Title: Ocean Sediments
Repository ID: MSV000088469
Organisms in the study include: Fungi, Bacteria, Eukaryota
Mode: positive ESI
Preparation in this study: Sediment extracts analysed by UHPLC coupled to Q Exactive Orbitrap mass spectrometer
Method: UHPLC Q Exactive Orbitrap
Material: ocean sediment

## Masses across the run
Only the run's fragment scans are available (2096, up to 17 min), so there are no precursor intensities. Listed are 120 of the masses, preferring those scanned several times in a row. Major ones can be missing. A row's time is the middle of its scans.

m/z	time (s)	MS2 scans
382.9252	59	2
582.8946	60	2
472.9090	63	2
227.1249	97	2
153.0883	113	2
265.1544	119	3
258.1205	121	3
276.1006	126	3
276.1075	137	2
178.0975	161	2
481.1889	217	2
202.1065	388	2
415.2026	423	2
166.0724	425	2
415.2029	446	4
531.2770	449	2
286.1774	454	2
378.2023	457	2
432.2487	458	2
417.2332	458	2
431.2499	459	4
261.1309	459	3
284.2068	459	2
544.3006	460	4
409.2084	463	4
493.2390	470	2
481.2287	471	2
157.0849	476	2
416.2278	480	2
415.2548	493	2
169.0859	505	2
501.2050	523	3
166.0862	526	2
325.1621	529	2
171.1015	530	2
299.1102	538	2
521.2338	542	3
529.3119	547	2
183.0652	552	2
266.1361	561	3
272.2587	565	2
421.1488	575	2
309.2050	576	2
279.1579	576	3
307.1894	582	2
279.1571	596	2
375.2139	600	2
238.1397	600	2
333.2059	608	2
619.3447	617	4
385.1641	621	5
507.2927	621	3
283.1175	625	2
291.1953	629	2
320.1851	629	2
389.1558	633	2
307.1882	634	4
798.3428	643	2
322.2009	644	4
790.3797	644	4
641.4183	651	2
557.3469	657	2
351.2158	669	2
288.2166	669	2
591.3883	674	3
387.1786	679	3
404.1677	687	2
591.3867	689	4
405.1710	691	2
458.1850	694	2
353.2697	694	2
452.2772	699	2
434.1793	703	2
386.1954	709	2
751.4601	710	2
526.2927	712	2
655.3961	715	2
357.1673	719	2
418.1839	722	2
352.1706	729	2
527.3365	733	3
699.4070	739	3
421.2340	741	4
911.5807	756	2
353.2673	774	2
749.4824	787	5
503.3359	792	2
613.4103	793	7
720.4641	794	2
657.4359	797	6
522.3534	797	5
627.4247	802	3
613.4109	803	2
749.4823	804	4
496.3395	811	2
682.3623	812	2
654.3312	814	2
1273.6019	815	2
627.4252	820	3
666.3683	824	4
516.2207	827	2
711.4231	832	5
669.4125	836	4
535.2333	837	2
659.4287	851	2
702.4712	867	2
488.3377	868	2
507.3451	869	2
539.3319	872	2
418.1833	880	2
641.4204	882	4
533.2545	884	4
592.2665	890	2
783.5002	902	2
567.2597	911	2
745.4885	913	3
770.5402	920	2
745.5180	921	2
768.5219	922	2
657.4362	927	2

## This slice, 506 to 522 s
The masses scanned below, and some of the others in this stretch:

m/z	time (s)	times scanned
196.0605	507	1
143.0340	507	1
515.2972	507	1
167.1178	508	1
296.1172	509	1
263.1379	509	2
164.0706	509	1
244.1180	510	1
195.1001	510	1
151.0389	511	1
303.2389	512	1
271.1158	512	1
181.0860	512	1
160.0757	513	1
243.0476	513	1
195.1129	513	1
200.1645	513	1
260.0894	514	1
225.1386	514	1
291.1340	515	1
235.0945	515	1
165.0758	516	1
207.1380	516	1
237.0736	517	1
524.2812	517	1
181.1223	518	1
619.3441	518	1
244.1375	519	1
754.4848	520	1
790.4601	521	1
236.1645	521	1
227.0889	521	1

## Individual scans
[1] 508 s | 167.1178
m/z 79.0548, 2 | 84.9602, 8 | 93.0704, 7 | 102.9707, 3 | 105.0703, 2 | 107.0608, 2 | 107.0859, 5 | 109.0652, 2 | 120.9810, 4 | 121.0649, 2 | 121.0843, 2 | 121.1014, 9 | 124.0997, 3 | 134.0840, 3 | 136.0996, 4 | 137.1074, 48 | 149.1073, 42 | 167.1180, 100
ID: The ion is C9H15N2O+.

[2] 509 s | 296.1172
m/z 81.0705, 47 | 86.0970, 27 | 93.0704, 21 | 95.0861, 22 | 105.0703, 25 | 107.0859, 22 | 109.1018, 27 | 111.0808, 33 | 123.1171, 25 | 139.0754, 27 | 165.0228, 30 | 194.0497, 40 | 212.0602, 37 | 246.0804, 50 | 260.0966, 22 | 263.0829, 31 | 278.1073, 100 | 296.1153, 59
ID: Precursor loses H2O to 278.1073, 2 H2O to 260.0966. Low-mass fragments fit 111.0808 C7H11O+, 109.1018 C8H13+, 105.0703 C8H9+, 86.0970 C5H12N+, 81.0705 C6H9+. No confident formula. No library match.

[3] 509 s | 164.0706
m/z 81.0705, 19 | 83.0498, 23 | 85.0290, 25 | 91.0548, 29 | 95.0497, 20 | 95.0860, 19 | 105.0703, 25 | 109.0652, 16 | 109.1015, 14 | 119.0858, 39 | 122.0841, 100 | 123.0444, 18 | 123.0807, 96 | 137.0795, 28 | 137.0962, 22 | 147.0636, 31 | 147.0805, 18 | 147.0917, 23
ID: Ion formula probably C9H10NO2+. This spectrum alone may not be enough to confirm it. Much of the strong signal is not assigned to this ion.

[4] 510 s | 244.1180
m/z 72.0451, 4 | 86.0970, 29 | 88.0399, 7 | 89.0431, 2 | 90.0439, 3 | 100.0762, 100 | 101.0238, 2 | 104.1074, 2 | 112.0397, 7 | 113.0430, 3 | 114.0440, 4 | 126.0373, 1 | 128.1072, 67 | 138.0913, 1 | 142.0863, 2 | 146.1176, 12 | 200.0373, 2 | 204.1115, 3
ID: The ion is C11H18NO5+.

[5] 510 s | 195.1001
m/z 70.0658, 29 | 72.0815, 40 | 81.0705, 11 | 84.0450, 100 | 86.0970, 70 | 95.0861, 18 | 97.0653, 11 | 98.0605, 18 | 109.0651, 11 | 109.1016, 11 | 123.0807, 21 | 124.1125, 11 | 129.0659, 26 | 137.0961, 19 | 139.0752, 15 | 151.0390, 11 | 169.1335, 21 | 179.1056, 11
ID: Low-mass fragments fit 137.0961 C9H13O+, 129.0659 C5H9N2O2+, 123.0807 C8H11O+, 95.0861 C7H11+, 86.0970 C5H12N+. No confident formula. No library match.

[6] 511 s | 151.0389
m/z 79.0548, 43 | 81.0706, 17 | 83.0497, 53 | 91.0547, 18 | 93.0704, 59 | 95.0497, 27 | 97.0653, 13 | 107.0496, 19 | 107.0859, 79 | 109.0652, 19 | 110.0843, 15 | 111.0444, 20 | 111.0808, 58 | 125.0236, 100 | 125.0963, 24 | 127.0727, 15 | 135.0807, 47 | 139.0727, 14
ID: Precursor loses CO2 to 107.0496. Ion formula probably C8H7O3+. Much of the strong signal is not assigned to this ion.

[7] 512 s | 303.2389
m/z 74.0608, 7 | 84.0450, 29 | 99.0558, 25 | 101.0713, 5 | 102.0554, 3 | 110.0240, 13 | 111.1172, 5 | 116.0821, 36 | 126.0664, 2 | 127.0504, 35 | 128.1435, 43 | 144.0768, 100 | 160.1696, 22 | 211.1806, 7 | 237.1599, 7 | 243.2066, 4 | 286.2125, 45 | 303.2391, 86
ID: Ion formula probably C14H31N4O3+.

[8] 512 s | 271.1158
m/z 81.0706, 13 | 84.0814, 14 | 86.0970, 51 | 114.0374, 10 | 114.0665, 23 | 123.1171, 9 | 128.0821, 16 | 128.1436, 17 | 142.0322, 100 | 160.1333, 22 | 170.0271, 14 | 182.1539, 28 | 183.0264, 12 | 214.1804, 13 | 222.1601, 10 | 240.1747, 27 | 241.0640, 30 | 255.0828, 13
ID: Low-mass fragments fit 128.0821 C5H10N3O+, 114.0665 C4H8N3O+, 86.0970 C5H12N+, 84.0814 C5H10N+. No confident formula. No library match.

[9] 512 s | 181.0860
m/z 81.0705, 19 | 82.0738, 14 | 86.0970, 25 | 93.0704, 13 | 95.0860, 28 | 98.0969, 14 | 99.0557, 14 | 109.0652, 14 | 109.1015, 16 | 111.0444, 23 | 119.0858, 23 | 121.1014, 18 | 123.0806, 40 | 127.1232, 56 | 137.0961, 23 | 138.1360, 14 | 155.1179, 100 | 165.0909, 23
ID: Precursor loses CO2 to 137.0961, C3H2O3 to 95.0860. Low-mass fragments fit 137.0961 C9H13O+, 123.0806 C8H11O+, 119.0858 C9H11+, 111.0444 C6H7O2+, 95.0860 C7H11+. No confident formula. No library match.

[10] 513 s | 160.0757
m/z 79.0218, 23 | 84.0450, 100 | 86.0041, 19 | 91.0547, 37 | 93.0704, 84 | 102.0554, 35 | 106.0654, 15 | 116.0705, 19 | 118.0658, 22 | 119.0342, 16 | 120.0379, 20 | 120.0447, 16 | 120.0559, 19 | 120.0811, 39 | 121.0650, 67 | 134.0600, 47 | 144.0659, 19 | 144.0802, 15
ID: Precursor loses C2H2O to 118.0658. C10H10NO+; most likely C10H9NO as [M+H]+. No structure assigned.

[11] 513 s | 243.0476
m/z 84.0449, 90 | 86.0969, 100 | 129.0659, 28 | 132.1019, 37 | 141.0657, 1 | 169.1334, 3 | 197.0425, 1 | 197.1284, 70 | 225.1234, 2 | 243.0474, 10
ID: Low-mass fragments fit 84.0449 C4H6NO+. No confident formula. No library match.

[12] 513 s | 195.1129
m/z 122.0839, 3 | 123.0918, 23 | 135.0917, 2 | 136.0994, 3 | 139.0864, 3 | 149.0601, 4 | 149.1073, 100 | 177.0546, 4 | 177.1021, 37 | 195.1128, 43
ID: The ion is C10H15N2O2+.
Chance of each structure for C10H14N2O2 [M+H]+: 3-ethyl-4-(1H-imidazol-5-ylmethyl)oxolan-2-one, CCC1C(=O)OCC1Cc1cnc[nH]1, p=11%; Laccarin, CC(O)=C1C(O)=NC2C1=NCCC2C, p=7%; 3-(4,5,6,7-tetrahydro-1H-benzimidazol-2-yl)propanoic acid, O=C(O)CCc1nc2c([nH]1)CCCC2, p=4%; other, p=78%

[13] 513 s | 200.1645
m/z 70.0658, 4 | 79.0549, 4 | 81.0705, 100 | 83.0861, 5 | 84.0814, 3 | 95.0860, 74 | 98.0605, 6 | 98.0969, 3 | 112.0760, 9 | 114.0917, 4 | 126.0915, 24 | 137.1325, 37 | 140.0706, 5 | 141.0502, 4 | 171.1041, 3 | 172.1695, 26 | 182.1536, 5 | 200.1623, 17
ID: The ion is C11H22NO2+.

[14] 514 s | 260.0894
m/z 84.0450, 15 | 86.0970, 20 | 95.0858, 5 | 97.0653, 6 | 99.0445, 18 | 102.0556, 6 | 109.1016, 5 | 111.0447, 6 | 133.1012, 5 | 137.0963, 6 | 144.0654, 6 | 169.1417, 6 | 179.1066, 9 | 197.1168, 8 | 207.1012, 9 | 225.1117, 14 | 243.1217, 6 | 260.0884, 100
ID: Low-mass fragments fit 144.0654 C6H10NO3+, 99.0445 C5H7O2+, 97.0653 C6H9O+, 86.0970 C5H12N+, 84.0450 C4H6NO+. Ranked ion formulas (unconfirmed): C7H19NO7P+, score 0.28. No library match.

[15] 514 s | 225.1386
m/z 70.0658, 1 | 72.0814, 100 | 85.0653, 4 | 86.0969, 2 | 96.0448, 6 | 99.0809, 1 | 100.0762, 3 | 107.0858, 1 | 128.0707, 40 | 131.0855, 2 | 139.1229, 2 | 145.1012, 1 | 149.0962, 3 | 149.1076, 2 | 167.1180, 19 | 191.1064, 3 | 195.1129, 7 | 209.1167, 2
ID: Ion formula probably C15H17N2+.

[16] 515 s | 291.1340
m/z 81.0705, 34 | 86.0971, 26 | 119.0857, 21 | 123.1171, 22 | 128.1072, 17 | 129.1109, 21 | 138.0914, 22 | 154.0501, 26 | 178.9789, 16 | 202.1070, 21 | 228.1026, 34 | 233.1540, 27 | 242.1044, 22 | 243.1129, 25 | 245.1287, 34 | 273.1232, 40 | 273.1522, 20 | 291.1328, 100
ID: C15H19N2O4+; most likely C15H18N2O4 as [M+H]+. No structure assigned.

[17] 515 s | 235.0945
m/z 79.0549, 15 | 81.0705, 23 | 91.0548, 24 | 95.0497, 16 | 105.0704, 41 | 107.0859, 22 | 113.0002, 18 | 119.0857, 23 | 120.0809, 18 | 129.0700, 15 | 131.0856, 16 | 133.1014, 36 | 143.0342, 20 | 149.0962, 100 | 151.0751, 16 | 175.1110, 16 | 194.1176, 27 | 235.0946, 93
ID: Low-mass fragments fit 149.0962 C10H13O+, 133.1014 C10H13+, 105.0704 C8H9+, 91.0548 C7H7+, 81.0705 C6H9+. No confident formula. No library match.

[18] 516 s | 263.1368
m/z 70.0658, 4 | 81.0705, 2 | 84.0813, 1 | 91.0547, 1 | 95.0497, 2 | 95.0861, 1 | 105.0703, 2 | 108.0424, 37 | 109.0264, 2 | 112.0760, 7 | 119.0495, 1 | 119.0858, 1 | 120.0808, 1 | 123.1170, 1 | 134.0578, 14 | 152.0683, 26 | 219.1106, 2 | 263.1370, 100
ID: Ion formula probably C12H20N2NaO3+.
Chance of each structure for C12H20N2O3 [M+Na]+: 1-[1-[1-(2-oxopyrrolidin-1-yl)ethoxy]ethyl]pyrrolidin-2-one, CC(OC(C)N1CCCC1=O)N1CCCC1=O, p=28%; C=C(C)C(=O)NC(C)OC(C)NC(=O)C(=C)C, p=7%; other, p=65%

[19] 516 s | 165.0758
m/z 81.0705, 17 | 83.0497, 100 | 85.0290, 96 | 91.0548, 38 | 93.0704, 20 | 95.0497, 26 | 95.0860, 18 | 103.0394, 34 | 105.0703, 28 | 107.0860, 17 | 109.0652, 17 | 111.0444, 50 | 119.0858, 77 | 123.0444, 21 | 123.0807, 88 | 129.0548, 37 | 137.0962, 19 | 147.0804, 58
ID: Precursor loses 2 H2O to 129.0548, 3 H2O to 111.0444. C6H13O5+; most likely C6H12O5 as [M+H]+. No structure assigned.

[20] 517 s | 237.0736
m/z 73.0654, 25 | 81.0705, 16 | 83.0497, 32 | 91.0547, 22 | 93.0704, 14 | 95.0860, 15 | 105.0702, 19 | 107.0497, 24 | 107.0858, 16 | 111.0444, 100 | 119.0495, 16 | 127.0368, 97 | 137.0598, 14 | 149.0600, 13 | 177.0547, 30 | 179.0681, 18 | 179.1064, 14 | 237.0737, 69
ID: Ion formula probably C10H14NaO5+.

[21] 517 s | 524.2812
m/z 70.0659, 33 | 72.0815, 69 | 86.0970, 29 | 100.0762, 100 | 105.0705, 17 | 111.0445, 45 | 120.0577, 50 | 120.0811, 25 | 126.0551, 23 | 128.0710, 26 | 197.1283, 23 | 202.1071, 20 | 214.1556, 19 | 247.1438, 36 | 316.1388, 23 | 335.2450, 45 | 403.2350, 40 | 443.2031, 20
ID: Low-mass fragments fit 128.0710 C6H10NO2+, 120.0811 C8H10N+, 111.0445 C6H7O2+, 100.0762 C5H10NO+, 86.0970 C5H12N+. No confident formula. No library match.

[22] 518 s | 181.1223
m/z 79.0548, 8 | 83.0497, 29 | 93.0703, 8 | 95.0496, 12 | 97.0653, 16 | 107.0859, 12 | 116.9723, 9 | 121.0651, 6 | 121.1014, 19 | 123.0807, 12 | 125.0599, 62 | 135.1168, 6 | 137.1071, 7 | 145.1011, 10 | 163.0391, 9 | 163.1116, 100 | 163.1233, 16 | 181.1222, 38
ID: The ion is C11H17O2+.

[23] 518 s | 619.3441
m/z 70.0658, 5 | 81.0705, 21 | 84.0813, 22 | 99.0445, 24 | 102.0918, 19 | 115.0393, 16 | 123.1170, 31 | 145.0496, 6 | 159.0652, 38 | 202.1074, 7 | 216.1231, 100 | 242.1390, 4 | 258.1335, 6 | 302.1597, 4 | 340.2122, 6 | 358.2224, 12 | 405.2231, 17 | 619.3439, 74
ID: Ion formula probably C30H47N6O8+. This spectrum alone may not be enough to confirm it.

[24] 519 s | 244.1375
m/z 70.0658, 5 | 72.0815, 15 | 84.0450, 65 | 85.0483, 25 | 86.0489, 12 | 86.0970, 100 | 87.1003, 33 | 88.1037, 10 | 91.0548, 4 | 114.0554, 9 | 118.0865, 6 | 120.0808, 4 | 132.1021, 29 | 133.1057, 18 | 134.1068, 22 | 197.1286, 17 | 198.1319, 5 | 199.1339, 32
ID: Low-mass fragments fit 132.1021 C6H14NO2+, 118.0865 C5H12NO2+, 114.0554 C5H8NO2+, 86.0970 C5H12N+, 84.0450 C4H6NO+. No confident formula. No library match.

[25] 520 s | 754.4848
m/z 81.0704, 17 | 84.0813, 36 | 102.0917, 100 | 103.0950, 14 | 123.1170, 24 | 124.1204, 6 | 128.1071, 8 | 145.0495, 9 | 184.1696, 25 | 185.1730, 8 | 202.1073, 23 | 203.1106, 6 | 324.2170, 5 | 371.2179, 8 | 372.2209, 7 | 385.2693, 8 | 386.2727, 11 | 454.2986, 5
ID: Low-mass fragments fit 128.1071 C7H14NO+, 123.1170 C9H15+, 102.0917 C5H12NO+, 84.0813 C5H10N+, 81.0704 C6H9+. No confident formula. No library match.

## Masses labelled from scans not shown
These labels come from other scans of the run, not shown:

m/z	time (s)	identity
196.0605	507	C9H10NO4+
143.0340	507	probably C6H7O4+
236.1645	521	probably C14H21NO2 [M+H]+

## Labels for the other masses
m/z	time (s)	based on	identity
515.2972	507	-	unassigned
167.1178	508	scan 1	C9H15N2O+
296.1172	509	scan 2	unassigned
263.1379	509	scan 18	tentatively C12H20N2NaO3+
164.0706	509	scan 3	tentatively C9H10NO2+ (the spectrum may be mixed)
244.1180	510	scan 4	C11H18NO5+
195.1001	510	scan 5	unassigned
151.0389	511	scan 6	tentatively C8H7O3+ (the spectrum may be mixed)
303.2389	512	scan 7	tentatively C14H31N4O3+
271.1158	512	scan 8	unassigned
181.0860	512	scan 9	unassigned
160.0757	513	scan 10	probably C10H9NO [M+H]+
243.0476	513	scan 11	unassigned
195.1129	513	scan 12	C10H15N2O2+
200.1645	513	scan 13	C11H22NO2+
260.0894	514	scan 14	unassigned
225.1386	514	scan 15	tentatively C15H17N2+
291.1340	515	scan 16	probably C15H18N2O4 [M+H]+
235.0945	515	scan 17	unassigned
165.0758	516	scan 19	probably C6H12O5 [M+H]+
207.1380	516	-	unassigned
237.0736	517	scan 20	tentatively C10H14NaO5+
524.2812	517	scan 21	unassigned
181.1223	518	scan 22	C11H17O2+
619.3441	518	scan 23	tentatively C30H47N6O8+
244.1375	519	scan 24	unassigned
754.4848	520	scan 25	unassigned
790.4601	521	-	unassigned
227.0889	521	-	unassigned